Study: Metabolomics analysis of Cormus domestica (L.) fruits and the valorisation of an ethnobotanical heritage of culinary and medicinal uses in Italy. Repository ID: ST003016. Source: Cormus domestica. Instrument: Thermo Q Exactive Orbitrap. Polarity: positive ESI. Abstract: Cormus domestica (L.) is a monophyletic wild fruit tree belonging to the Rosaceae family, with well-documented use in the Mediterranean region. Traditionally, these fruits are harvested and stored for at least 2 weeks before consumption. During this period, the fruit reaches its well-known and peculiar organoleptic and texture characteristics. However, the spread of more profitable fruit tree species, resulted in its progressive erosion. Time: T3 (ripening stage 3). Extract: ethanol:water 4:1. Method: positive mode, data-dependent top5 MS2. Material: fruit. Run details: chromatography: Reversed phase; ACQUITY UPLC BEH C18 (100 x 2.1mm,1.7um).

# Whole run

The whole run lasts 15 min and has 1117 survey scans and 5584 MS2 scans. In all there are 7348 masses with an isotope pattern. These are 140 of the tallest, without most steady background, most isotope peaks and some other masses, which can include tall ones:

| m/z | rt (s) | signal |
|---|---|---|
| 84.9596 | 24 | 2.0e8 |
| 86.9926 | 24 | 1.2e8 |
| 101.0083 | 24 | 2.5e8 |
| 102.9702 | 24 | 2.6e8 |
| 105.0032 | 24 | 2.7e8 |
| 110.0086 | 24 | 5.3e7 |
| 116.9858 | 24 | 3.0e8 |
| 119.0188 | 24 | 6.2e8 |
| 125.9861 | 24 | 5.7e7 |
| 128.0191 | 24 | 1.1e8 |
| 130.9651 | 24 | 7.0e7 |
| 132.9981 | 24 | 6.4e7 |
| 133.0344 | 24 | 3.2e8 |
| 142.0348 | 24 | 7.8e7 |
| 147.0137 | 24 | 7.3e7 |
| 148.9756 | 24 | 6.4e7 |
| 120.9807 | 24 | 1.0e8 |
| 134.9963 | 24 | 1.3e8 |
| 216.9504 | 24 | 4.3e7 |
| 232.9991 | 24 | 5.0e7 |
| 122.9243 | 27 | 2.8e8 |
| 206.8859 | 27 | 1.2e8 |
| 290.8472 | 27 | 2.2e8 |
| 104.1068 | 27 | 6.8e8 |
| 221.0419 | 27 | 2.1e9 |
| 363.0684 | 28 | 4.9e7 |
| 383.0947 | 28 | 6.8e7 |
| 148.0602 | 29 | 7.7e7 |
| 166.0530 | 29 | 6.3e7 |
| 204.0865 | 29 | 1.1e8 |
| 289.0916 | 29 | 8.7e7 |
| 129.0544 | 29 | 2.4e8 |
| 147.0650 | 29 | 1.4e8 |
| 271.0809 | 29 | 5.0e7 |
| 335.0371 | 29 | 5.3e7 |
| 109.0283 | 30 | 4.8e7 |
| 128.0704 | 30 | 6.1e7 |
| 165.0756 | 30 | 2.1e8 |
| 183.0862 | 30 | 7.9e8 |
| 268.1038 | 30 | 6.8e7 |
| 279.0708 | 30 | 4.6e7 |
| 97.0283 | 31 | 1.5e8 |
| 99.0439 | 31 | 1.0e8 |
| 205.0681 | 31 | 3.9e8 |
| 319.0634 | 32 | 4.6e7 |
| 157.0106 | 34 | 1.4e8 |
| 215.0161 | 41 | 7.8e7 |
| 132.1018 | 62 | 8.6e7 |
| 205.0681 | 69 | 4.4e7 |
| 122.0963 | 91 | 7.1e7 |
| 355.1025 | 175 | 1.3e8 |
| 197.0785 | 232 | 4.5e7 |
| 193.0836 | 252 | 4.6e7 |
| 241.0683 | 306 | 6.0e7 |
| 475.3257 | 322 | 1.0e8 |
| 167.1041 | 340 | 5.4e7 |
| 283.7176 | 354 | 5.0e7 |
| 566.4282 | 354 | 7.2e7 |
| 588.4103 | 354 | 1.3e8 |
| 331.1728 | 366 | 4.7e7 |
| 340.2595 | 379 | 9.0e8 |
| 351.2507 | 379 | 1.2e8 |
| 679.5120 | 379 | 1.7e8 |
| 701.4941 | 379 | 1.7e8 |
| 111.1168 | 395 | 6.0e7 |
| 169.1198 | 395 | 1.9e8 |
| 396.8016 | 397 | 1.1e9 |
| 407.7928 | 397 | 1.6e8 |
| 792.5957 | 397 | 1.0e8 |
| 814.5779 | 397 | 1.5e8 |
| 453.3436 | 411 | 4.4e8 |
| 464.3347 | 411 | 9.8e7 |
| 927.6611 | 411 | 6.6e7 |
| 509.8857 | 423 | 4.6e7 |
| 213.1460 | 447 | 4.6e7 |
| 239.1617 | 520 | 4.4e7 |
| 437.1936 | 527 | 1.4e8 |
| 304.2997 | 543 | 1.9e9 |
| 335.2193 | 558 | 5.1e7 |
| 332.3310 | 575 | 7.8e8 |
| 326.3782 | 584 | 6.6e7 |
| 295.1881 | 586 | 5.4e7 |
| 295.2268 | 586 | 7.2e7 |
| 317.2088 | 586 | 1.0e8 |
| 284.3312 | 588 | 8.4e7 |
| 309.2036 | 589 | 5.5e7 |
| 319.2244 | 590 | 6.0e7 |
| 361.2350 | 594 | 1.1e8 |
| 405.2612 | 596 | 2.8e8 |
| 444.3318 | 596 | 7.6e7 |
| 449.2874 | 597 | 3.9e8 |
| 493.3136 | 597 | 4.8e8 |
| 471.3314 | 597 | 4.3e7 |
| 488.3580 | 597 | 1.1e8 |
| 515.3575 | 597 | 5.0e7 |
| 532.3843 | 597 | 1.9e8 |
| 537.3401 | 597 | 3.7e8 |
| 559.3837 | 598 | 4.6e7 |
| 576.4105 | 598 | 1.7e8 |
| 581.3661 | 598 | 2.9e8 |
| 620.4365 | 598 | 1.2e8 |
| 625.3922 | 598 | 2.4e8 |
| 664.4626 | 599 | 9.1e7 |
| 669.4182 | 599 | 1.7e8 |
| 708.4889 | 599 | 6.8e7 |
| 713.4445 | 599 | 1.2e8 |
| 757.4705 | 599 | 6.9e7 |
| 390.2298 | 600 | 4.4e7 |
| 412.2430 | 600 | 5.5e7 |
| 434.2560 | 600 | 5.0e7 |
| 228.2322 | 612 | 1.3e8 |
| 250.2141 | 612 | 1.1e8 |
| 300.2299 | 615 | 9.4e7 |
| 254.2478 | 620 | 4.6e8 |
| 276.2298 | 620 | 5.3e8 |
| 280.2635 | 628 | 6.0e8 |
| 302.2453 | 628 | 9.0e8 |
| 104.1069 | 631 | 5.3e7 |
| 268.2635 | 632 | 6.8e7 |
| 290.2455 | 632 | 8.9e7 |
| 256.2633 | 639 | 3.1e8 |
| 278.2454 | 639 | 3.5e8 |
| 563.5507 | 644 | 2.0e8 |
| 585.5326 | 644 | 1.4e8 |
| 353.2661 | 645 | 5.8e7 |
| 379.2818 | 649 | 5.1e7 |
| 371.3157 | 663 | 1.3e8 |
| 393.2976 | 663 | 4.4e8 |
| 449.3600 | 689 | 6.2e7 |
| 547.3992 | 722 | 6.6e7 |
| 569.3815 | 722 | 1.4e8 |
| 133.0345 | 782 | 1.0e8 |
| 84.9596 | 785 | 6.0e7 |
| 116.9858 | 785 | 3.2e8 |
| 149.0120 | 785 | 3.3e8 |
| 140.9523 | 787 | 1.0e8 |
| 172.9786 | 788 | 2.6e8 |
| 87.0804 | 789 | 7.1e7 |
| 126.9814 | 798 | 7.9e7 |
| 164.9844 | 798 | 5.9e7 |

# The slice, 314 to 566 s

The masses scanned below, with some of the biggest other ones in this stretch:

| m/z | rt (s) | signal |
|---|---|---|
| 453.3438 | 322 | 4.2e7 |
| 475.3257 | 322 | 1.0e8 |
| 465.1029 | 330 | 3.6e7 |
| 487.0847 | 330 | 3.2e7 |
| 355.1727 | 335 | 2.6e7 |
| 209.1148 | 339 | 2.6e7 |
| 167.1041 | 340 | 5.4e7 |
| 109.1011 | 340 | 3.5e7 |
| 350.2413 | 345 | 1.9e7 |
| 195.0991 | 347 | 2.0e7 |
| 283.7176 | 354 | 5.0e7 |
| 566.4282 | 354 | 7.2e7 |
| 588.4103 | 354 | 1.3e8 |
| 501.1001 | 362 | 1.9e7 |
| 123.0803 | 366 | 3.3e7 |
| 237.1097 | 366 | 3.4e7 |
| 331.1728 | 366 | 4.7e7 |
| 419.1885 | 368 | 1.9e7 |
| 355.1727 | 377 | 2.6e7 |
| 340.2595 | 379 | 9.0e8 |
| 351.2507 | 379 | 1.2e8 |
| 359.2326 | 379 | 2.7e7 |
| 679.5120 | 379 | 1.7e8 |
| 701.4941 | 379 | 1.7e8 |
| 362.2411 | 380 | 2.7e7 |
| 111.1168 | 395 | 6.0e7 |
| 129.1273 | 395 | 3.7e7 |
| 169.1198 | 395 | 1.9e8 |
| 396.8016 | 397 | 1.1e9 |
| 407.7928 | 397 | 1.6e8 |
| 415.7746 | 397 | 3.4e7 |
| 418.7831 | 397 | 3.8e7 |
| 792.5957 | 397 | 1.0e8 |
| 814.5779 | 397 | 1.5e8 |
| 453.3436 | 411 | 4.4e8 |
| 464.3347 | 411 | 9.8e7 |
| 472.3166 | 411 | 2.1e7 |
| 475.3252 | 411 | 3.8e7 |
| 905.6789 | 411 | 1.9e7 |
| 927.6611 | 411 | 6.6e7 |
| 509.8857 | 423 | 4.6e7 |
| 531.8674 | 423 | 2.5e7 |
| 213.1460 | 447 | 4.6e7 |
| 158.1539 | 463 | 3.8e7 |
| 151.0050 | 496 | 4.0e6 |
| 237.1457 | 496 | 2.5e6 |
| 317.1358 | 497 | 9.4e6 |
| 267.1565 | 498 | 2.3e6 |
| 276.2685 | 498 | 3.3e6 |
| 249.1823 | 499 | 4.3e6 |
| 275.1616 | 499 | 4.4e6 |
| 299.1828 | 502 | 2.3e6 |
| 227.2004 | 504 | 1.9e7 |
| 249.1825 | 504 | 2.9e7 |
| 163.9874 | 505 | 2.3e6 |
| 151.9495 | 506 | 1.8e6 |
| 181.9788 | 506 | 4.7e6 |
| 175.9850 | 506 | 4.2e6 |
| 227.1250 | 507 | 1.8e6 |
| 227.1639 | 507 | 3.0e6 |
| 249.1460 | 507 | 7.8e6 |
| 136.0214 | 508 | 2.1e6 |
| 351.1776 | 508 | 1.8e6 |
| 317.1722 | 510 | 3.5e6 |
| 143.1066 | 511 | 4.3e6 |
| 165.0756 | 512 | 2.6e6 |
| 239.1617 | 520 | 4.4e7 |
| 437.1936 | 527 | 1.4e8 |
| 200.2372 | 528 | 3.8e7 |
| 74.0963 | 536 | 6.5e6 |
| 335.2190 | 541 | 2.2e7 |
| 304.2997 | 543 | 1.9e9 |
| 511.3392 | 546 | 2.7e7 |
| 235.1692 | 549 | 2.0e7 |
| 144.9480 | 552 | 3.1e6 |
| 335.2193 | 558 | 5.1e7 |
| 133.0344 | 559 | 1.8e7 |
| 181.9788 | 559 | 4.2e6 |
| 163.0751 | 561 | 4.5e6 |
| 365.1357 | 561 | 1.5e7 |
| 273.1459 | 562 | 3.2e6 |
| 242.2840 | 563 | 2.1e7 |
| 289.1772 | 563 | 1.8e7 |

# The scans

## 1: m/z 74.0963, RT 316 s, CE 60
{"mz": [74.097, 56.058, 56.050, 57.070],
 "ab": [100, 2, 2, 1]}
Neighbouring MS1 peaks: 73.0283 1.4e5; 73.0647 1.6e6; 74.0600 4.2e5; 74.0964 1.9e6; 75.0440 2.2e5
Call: Ion formula C4H12N+; adduct and structure open. Possibly formed in the source.

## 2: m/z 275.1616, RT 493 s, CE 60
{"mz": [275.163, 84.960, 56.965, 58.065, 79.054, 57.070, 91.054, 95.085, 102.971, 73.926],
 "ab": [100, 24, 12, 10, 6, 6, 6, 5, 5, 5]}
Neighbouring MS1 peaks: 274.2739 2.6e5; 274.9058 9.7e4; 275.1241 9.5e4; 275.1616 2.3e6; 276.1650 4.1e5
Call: Ion formula C15H24NaO3+; adduct and structure open. This ion alone may not settle the call.

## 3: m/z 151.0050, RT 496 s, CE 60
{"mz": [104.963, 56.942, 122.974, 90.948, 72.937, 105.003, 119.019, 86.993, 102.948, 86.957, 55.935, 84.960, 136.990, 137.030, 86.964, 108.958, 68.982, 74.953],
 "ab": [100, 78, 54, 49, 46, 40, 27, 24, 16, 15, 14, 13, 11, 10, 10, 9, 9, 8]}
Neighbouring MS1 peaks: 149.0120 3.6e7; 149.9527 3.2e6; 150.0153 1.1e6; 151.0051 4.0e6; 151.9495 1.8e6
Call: Reads as inorganic or metal-containing ion.

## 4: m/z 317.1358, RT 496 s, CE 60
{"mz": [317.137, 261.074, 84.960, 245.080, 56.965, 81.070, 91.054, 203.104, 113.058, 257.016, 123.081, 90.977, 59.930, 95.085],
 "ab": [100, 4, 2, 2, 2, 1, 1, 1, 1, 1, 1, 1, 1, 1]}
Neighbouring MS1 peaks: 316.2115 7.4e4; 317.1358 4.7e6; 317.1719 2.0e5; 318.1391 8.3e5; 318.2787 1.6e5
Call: Tentative composition C16H22NaO5+.
Assigned peaks:
317.137 precursor
261.074 C12H14NaO5+ (C4H8 lost)
203.104 C11H16NaO2+
123.081 C8H11O+
113.058 C4H10NaO2+
95.085 C7H11+
91.054 C7H7+
81.070 C6H9+

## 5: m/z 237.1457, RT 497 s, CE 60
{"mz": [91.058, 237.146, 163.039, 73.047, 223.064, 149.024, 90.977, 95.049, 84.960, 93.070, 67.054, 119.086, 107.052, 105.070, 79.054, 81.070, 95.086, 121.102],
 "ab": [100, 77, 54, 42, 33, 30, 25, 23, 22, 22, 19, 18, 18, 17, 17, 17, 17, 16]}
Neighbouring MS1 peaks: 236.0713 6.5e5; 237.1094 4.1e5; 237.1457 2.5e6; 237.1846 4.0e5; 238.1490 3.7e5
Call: Tentative composition C12H22NaO3+.

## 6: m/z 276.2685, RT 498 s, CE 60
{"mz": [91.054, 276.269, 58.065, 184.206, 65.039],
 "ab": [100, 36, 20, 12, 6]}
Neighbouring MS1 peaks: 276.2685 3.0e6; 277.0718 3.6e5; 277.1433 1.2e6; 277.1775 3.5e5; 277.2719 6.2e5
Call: [M]+ of C19H34N; probably Benzyl-dimethyl-decylammonium, CCCCCCCCCC[N+](C)(C)Cc1ccccc1 or a near isomer. Class: Benzene and substituted derivatives.
Assigned peaks:
276.269 precursor
184.206 C12H26N+ (C7H8 lost)
91.054 C7H7+
65.039 C5H5+
58.065 C3H8N+

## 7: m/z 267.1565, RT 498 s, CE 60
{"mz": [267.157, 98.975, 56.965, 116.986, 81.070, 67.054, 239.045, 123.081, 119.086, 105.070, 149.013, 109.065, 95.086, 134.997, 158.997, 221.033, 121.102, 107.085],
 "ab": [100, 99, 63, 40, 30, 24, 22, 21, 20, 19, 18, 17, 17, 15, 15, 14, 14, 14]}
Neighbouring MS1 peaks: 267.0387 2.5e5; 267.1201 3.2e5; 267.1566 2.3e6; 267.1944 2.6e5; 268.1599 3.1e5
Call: Tentative composition C13H24NaO4+.

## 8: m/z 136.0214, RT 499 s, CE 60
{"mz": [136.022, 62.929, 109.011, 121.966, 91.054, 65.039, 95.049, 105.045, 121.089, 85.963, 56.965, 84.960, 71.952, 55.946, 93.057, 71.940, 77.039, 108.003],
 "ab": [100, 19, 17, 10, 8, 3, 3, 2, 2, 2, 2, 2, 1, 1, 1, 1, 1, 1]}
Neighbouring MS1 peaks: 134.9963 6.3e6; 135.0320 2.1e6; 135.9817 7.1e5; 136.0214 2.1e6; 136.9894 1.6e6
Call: Tentative composition C7H6NS+.

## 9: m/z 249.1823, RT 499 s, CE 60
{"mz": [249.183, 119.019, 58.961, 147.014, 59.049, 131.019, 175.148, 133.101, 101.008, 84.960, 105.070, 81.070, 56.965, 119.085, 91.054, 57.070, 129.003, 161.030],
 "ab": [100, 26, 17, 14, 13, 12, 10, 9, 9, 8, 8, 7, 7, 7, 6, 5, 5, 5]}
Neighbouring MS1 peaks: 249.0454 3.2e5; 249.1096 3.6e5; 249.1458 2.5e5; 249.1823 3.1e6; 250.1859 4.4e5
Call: Ion formula C14H26NaO2+; adduct and structure open. This ion alone may not settle the call.

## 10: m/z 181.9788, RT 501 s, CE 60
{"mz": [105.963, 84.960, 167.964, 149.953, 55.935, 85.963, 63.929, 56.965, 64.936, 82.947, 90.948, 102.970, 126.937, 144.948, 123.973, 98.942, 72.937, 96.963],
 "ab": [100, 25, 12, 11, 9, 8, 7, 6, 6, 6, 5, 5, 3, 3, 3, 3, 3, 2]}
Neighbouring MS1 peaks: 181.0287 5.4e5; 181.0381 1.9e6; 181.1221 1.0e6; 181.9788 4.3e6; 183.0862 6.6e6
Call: Reads as inorganic or metal-containing ion.

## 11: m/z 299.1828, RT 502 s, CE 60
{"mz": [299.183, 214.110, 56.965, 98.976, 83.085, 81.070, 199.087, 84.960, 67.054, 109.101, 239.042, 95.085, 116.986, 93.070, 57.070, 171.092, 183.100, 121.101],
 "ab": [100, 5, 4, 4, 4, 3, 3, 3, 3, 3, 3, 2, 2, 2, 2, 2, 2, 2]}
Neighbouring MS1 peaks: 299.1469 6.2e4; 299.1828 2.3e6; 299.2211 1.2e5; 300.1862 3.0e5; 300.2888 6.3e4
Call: Fragments with one fitting formula: 109.101 C8H13+, 95.085 C7H11+, 93.070 C7H9+, 83.085 C6H11+, 81.070 C6H9+, 67.054 C5H7+, 57.070 C4H9+.

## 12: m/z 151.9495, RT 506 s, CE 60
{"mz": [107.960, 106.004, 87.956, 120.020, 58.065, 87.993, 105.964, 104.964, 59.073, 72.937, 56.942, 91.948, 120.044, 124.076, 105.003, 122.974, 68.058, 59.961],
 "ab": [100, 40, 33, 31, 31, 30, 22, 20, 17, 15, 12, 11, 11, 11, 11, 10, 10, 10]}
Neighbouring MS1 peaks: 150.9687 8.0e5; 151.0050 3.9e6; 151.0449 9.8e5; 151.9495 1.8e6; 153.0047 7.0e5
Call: Losses from the precursor: CO2 to 107.960.

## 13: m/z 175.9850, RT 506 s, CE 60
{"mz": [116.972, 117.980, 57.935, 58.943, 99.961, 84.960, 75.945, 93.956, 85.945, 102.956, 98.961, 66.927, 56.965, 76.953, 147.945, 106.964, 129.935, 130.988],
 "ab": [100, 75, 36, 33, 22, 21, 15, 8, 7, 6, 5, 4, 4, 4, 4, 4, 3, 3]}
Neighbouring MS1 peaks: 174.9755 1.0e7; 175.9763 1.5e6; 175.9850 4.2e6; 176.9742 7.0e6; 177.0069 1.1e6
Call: Reads as inorganic or metal-containing ion.

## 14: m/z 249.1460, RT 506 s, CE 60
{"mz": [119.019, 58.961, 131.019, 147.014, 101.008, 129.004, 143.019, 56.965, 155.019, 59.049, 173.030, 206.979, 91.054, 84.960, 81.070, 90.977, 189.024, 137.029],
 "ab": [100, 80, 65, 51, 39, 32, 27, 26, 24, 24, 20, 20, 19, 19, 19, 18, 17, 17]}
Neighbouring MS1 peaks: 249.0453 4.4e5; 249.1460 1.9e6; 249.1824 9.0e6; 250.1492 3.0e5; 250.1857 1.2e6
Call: Ion formula C13H22NaO3+; adduct and structure open. This ion alone may not settle the call. The spectrum may be mixed.

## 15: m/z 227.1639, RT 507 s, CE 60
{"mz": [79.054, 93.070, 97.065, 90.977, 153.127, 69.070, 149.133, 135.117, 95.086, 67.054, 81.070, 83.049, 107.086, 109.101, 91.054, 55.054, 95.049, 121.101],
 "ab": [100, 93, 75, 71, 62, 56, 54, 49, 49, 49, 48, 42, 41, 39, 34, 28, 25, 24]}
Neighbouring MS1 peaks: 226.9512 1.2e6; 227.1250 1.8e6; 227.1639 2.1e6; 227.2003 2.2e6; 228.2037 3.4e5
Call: C13H22O3, [M+H]+: Methyl dihydrojasmonate, cis-(+)- or an isomer (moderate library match). CCCCCC1C(=O)CCC1CC(=O)OC.
Assigned peaks:
153.127 C10H17O+ (C3H6O2 lost)
149.133 C11H17+ (C2H6O3 lost)
135.117 C10H15+ (C3H8O3 lost)
107.086 C8H11+
97.065 C6H9O+
95.086 C7H11+
95.049 C6H7O+
93.070 C7H9+
91.054 C7H7+
83.049 C5H7O+
81.070 C6H9+
79.054 C6H7+
69.070 C5H9+
67.054 C5H7+
55.054 C4H7+

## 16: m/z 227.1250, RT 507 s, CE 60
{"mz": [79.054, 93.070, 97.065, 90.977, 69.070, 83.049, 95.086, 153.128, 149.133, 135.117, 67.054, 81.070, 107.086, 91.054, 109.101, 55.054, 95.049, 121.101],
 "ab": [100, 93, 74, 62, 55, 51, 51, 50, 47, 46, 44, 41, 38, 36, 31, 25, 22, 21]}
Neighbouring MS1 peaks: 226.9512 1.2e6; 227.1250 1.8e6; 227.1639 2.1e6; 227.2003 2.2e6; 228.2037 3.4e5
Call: Tentative composition C10H20NaO4+. This spectrum alone may not be enough to confirm it. The spectrum may be mixed.
Assigned peaks:
153.128 C10H17O+
135.117 C10H15+
121.101 C9H13+
109.101 C8H13+
107.086 C8H11+
97.065 C6H9O+
95.086 C7H11+
95.049 C6H7O+
93.070 C7H9+
91.054 C7H7+
83.049 C5H7O+
81.070 C6H9+
79.054 C6H7+
69.070 C5H9+
67.054 C5H7+
55.054 C4H7+

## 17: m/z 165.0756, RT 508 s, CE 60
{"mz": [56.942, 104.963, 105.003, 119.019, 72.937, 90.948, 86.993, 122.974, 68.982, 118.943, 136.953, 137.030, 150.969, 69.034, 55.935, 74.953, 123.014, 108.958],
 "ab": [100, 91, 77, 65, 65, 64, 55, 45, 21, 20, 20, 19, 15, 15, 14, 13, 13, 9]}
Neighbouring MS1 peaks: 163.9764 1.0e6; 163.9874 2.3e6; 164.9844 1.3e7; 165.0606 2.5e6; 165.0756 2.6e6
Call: Ion C6H13O5+, likely [M+H]+ of C6H12O5; structure open. Much of the strong signal is not assigned to this ion. The spectrum may be mixed.

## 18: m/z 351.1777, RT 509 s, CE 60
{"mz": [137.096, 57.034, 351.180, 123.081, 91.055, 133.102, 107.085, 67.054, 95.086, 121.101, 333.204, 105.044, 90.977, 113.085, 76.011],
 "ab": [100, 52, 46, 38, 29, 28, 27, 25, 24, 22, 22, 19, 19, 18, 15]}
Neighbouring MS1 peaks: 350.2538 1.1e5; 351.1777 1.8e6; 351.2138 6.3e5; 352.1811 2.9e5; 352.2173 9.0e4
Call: Tentative composition C17H28NaO6+. This spectrum alone may not be enough to confirm it.
Assigned peaks:
351.180 precursor
137.096 C9H13O+
133.102 C10H13+
123.081 C8H11O+
121.101 C9H13+
107.085 C8H11+
95.086 C7H11+
91.055 C7H7+
67.054 C5H7+
57.034 C3H5O+

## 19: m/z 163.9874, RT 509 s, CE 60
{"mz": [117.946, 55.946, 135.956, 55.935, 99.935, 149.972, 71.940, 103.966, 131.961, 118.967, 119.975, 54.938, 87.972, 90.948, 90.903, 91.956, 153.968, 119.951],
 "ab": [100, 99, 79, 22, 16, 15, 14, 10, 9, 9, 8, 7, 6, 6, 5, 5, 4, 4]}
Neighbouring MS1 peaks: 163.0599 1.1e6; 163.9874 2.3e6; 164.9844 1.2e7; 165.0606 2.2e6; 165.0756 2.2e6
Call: Reads as inorganic or metal-containing ion.

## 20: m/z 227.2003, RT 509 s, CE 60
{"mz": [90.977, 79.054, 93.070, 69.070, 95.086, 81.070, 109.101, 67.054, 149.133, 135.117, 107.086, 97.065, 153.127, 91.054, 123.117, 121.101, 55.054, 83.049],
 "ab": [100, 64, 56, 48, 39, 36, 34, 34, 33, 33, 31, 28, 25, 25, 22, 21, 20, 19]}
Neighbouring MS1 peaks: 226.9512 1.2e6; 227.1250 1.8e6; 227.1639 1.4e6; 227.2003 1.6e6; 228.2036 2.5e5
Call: Ion C14H27O2+, likely [M+H]+ of C14H26O2; structure open. The spectrum may be mixed.
Assigned peaks:
153.127 C10H17O+ (C4H10O lost)
149.133 C11H17+
123.117 C9H15+
121.101 C9H13+
109.101 C8H13+
107.086 C8H11+
97.065 C6H9O+
95.086 C7H11+
93.070 C7H9+
91.054 C7H7+
83.049 C5H7O+
81.070 C6H9+
79.054 C6H7+
69.070 C5H9+
67.054 C5H7+
55.054 C4H7+

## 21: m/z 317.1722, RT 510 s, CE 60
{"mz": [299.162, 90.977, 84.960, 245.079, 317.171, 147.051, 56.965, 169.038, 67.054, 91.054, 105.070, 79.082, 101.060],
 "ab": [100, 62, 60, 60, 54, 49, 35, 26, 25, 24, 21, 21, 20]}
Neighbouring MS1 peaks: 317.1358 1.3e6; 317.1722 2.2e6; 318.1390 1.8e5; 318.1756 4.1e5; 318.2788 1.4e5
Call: Losses from the precursor: H2O to 299.162. Fragments with one fitting formula: 105.070 C8H9+, 101.060 C5H9O2+, 91.054 C7H7+, 67.054 C5H7+. Possible markers: 91.054 (benzyl or tropylium).

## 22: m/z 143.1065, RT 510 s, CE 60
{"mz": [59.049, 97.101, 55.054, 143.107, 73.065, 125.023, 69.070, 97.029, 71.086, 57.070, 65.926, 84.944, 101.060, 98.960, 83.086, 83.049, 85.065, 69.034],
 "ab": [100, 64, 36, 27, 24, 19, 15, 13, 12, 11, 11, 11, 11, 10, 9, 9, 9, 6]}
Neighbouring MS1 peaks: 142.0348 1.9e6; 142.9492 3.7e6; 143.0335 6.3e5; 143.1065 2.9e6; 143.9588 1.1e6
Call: Ion C8H15O2+, likely [M+H]+ of C8H14O2; structure open. The spectrum may be mixed.
Assigned peaks:
143.107 precursor
101.060 C5H9O2+ (C3H6 lost)
97.101 C7H13+ (CH2O2 lost)
85.065 C5H9O+ (C3H6O lost)
83.086 C6H11+ (C2H4O2 lost)
83.049 C5H7O+ (C3H8O lost)
73.065 C4H9O+ (C4H6O lost)
71.086 C5H11+ (C3H4O2 lost)
69.070 C5H9+ (C3H6O2 lost)
69.034 C4H5O+ (C4H10O lost)
59.049 C3H7O+ (C5H8O lost)
57.070 C4H9+ (C4H6O2 lost)
55.054 C4H7+ (C4H8O2 lost)

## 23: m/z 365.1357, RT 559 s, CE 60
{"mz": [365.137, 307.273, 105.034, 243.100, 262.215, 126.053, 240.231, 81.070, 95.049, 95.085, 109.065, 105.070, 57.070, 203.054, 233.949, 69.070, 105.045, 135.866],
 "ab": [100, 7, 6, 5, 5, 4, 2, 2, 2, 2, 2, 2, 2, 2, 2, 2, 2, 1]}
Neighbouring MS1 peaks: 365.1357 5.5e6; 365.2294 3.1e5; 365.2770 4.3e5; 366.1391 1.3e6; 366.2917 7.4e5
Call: Tentative composition C20H22NaO5+.
Assigned peaks:
365.137 precursor
243.100 C13H16NaO3+
109.065 C7H9O+
105.070 C8H9+
105.034 C7H5O+
95.085 C7H11+
95.049 C6H7O+
81.070 C6H9+
69.070 C5H9+
57.070 C4H9+

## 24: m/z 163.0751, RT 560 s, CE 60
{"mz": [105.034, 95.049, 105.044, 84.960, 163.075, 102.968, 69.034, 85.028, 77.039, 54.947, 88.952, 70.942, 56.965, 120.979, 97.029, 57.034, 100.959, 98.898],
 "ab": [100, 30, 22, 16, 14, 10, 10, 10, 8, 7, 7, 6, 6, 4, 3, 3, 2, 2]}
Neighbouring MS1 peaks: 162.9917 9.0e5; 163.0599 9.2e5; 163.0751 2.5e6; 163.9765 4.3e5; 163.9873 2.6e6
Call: Ion C10H11O2+, likely [M+H]+ of C10H10O2; structure open. The spectrum may be mixed.
Chance of each structure:
CC(C)C(=O)c1ccc(O)c(O)c1 as [M+H-H2O]+ (0.14)
1-(7-methoxycyclohepta-1,3,4,6-tetraen-1-yl)ethanone, COC1=CC=C=CC=C1C(C)=O as [M+H]+ (0.07)
Benzoylacetone, CC(=O)CC(=O)c1ccccc1 as [M+H]+ (0.05)
Allyl benzoate, C=CCOC(=O)c1ccccc1 as [M+H]+ (0.05)
something else (0.69)
Assigned peaks:
163.075 precursor
105.034 C7H5O+ (C3H6O lost)
95.049 C6H7O+ (C4H4O lost)
85.028 C4H5O2+ (C6H6 lost)
77.039 C6H5+ (C4H6O2 lost)
69.034 C4H5O+ (C6H6O lost)

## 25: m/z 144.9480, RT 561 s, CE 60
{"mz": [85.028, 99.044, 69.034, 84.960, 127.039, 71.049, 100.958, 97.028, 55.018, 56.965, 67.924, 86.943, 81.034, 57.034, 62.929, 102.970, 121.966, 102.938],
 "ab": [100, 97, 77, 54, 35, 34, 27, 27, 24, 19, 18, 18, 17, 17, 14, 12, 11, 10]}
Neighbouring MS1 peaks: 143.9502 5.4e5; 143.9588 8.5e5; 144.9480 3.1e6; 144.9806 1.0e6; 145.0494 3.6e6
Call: Reads as inorganic or metal-containing ion. The spectrum may be mixed.

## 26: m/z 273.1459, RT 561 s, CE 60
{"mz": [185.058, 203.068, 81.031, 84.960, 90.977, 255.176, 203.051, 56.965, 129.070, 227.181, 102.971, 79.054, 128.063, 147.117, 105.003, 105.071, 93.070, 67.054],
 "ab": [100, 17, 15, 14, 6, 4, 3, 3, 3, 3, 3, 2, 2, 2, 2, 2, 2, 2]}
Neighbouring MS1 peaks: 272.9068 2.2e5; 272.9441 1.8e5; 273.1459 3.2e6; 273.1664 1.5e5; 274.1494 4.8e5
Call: Ion C15H22NaO3+, likely [M+Na]+ of C15H22O3; structure open.
Assigned peaks:
203.068 C10H12NaO3+ (C5H10 lost)
185.058 C10H10NaO2+ (C5H12O lost)
81.031 C3H6NaO+

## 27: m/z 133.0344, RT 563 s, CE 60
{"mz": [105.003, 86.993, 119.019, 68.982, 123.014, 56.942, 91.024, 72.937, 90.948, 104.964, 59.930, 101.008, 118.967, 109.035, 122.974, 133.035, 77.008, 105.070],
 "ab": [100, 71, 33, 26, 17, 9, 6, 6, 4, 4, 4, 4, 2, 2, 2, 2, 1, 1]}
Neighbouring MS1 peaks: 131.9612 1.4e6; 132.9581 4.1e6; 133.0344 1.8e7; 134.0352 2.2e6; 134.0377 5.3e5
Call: Likely magnesium adduct ion: MgC3H9O4+.

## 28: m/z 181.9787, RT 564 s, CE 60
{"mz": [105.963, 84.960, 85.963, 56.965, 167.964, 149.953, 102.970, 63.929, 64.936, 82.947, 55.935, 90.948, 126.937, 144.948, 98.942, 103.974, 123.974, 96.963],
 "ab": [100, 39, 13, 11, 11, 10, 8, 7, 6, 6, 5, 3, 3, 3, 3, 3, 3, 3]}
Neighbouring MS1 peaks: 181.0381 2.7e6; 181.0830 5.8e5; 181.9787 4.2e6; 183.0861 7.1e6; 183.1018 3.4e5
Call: Reads as inorganic or metal-containing ion.

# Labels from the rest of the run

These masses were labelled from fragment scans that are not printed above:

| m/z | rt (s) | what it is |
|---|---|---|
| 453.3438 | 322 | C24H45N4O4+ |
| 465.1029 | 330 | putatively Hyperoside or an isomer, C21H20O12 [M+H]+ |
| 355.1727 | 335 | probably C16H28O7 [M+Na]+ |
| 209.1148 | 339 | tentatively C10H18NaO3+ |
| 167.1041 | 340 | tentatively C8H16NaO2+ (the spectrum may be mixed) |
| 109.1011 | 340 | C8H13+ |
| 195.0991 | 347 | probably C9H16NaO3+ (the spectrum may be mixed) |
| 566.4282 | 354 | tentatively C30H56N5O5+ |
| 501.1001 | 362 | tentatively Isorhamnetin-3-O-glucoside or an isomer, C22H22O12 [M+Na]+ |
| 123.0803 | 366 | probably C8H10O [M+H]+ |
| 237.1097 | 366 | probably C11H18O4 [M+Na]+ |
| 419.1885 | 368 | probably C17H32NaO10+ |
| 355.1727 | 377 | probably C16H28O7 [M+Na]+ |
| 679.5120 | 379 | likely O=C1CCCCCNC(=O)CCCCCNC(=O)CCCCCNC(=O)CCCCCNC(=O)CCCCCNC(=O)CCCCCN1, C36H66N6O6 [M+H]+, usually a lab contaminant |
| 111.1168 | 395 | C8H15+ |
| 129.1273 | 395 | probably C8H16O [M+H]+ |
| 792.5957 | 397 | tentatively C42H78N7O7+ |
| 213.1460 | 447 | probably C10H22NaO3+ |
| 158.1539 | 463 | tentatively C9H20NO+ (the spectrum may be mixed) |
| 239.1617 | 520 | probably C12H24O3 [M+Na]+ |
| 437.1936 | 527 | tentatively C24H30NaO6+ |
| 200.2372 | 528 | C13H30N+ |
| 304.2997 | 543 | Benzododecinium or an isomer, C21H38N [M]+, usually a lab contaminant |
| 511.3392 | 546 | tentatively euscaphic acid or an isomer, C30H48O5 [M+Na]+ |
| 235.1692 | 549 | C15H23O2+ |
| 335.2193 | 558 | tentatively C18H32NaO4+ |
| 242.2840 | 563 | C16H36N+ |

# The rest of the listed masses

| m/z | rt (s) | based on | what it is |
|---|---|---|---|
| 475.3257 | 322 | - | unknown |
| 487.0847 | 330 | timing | probably [M+Na]+ of the molecule that gives 465.1029 (putatively Hyperoside or an isomer) |
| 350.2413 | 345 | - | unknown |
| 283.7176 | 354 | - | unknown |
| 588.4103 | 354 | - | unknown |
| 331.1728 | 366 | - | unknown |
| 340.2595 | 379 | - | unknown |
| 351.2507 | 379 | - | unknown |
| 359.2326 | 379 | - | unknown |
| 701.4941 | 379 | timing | probably [M+Na]+ of the molecule that gives 679.5120 (C36H66N6O6), usually a lab contaminant |
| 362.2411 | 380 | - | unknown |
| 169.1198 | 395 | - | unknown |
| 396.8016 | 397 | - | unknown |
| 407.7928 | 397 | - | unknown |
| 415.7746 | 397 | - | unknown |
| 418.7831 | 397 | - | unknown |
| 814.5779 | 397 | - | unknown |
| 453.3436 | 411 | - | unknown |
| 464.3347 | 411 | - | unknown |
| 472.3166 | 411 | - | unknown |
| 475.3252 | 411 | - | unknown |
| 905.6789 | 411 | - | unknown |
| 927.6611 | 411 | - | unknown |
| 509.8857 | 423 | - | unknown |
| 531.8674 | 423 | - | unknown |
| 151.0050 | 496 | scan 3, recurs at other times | probably an inorganic or metal-containing ion (perhaps background, or a peak's tail) |
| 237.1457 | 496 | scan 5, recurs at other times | tentatively C12H22NaO3+ (perhaps background, or a peak's tail) |
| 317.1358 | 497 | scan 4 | tentatively C16H22NaO5+ |
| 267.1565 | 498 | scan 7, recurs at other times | tentatively C13H24NaO4+ (perhaps background, or a peak's tail) |
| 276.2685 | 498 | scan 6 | likely Benzyl-dimethyl-decylammonium or an isomer, C19H34N [M]+, usually a lab contaminant |
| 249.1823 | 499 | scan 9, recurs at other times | probably C14H26NaO2+ (perhaps background, or a peak's tail) |
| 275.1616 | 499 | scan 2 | probably C15H24NaO3+ |
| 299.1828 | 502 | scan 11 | unknown |
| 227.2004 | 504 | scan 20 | probably C14H26O2 [M+H]+ (the spectrum may be mixed) |
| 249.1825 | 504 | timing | probably [M+Na]+ of the molecule that gives 227.2004 (C14H26O2) |
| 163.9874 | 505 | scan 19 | probably an inorganic or metal-containing ion |
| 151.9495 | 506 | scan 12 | unknown |
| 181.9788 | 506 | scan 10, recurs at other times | probably an inorganic or metal-containing ion (perhaps background, or a peak's tail) |
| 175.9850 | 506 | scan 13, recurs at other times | probably an inorganic or metal-containing ion (perhaps background, or a peak's tail) |
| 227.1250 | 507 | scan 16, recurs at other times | tentatively C10H20NaO4+ (the spectrum may be mixed) (perhaps background, or a peak's tail) |
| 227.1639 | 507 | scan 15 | tentatively Methyl dihydrojasmonate, cis-(+)- or an isomer, C13H22O3 [M+H]+ |
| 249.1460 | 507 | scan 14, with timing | probably [M+Na]+ of the molecule that gives 227.1639 (tentatively Methyl dihydrojasmonate, cis-(+)- or an isomer) |
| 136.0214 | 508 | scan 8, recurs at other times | tentatively C7H6NS+ (perhaps background, or a peak's tail) |
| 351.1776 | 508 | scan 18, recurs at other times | tentatively C17H28NaO6+ (perhaps background, or a peak's tail) |
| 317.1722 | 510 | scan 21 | unknown |
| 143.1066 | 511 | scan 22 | probably C8H14O2 [M+H]+ (the spectrum may be mixed) |
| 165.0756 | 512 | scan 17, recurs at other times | probably C6H12O5 [M+H]+ (the spectrum may be mixed) (perhaps background, or a peak's tail) |
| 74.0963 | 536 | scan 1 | probably C4H12N+ |
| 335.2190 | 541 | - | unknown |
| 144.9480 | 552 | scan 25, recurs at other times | probably an inorganic or metal-containing ion (perhaps background, or a peak's tail) |
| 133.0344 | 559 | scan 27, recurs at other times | probably a magnesium adduct ion (perhaps background, or a peak's tail) |
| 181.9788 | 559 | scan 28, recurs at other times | probably an inorganic or metal-containing ion (perhaps background, or a peak's tail) |
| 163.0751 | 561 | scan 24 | probably C10H10O2 [M+H]+ (the spectrum may be mixed) |
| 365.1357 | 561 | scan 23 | tentatively C20H22NaO5+ |
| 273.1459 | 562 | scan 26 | probably C15H22O3 [M+Na]+ |
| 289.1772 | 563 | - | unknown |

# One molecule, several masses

- At 330 s, 2 masses probably come from one molecule, putatively Hyperoside or an isomer (C21H20O12): 465.1029 [M+H]+ and 487.0847 [M+Na]+.
- At 379 s, 2 masses probably come from one molecule, likely O=C1CCCCCNC(=O)CCCCCNC(=O)CCCCCNC(=O)CCCCCNC(=O)CCCCCNC(=O)CCCCCN1 (C36H66N6O6), usually a lab contaminant: 679.5120 [M+H]+ and 701.4941 [M+Na]+.
- At 504 s, 2 masses probably come from one molecule, C14H26O2: 227.2004 [M+H]+ and 249.1825 [M+Na]+.
- At 507 s, 2 masses probably come from one molecule, tentatively Methyl dihydrojasmonate, cis-(+)- or an isomer (C13H22O3): 227.1639 [M+H]+ and 249.1460 [M+Na]+.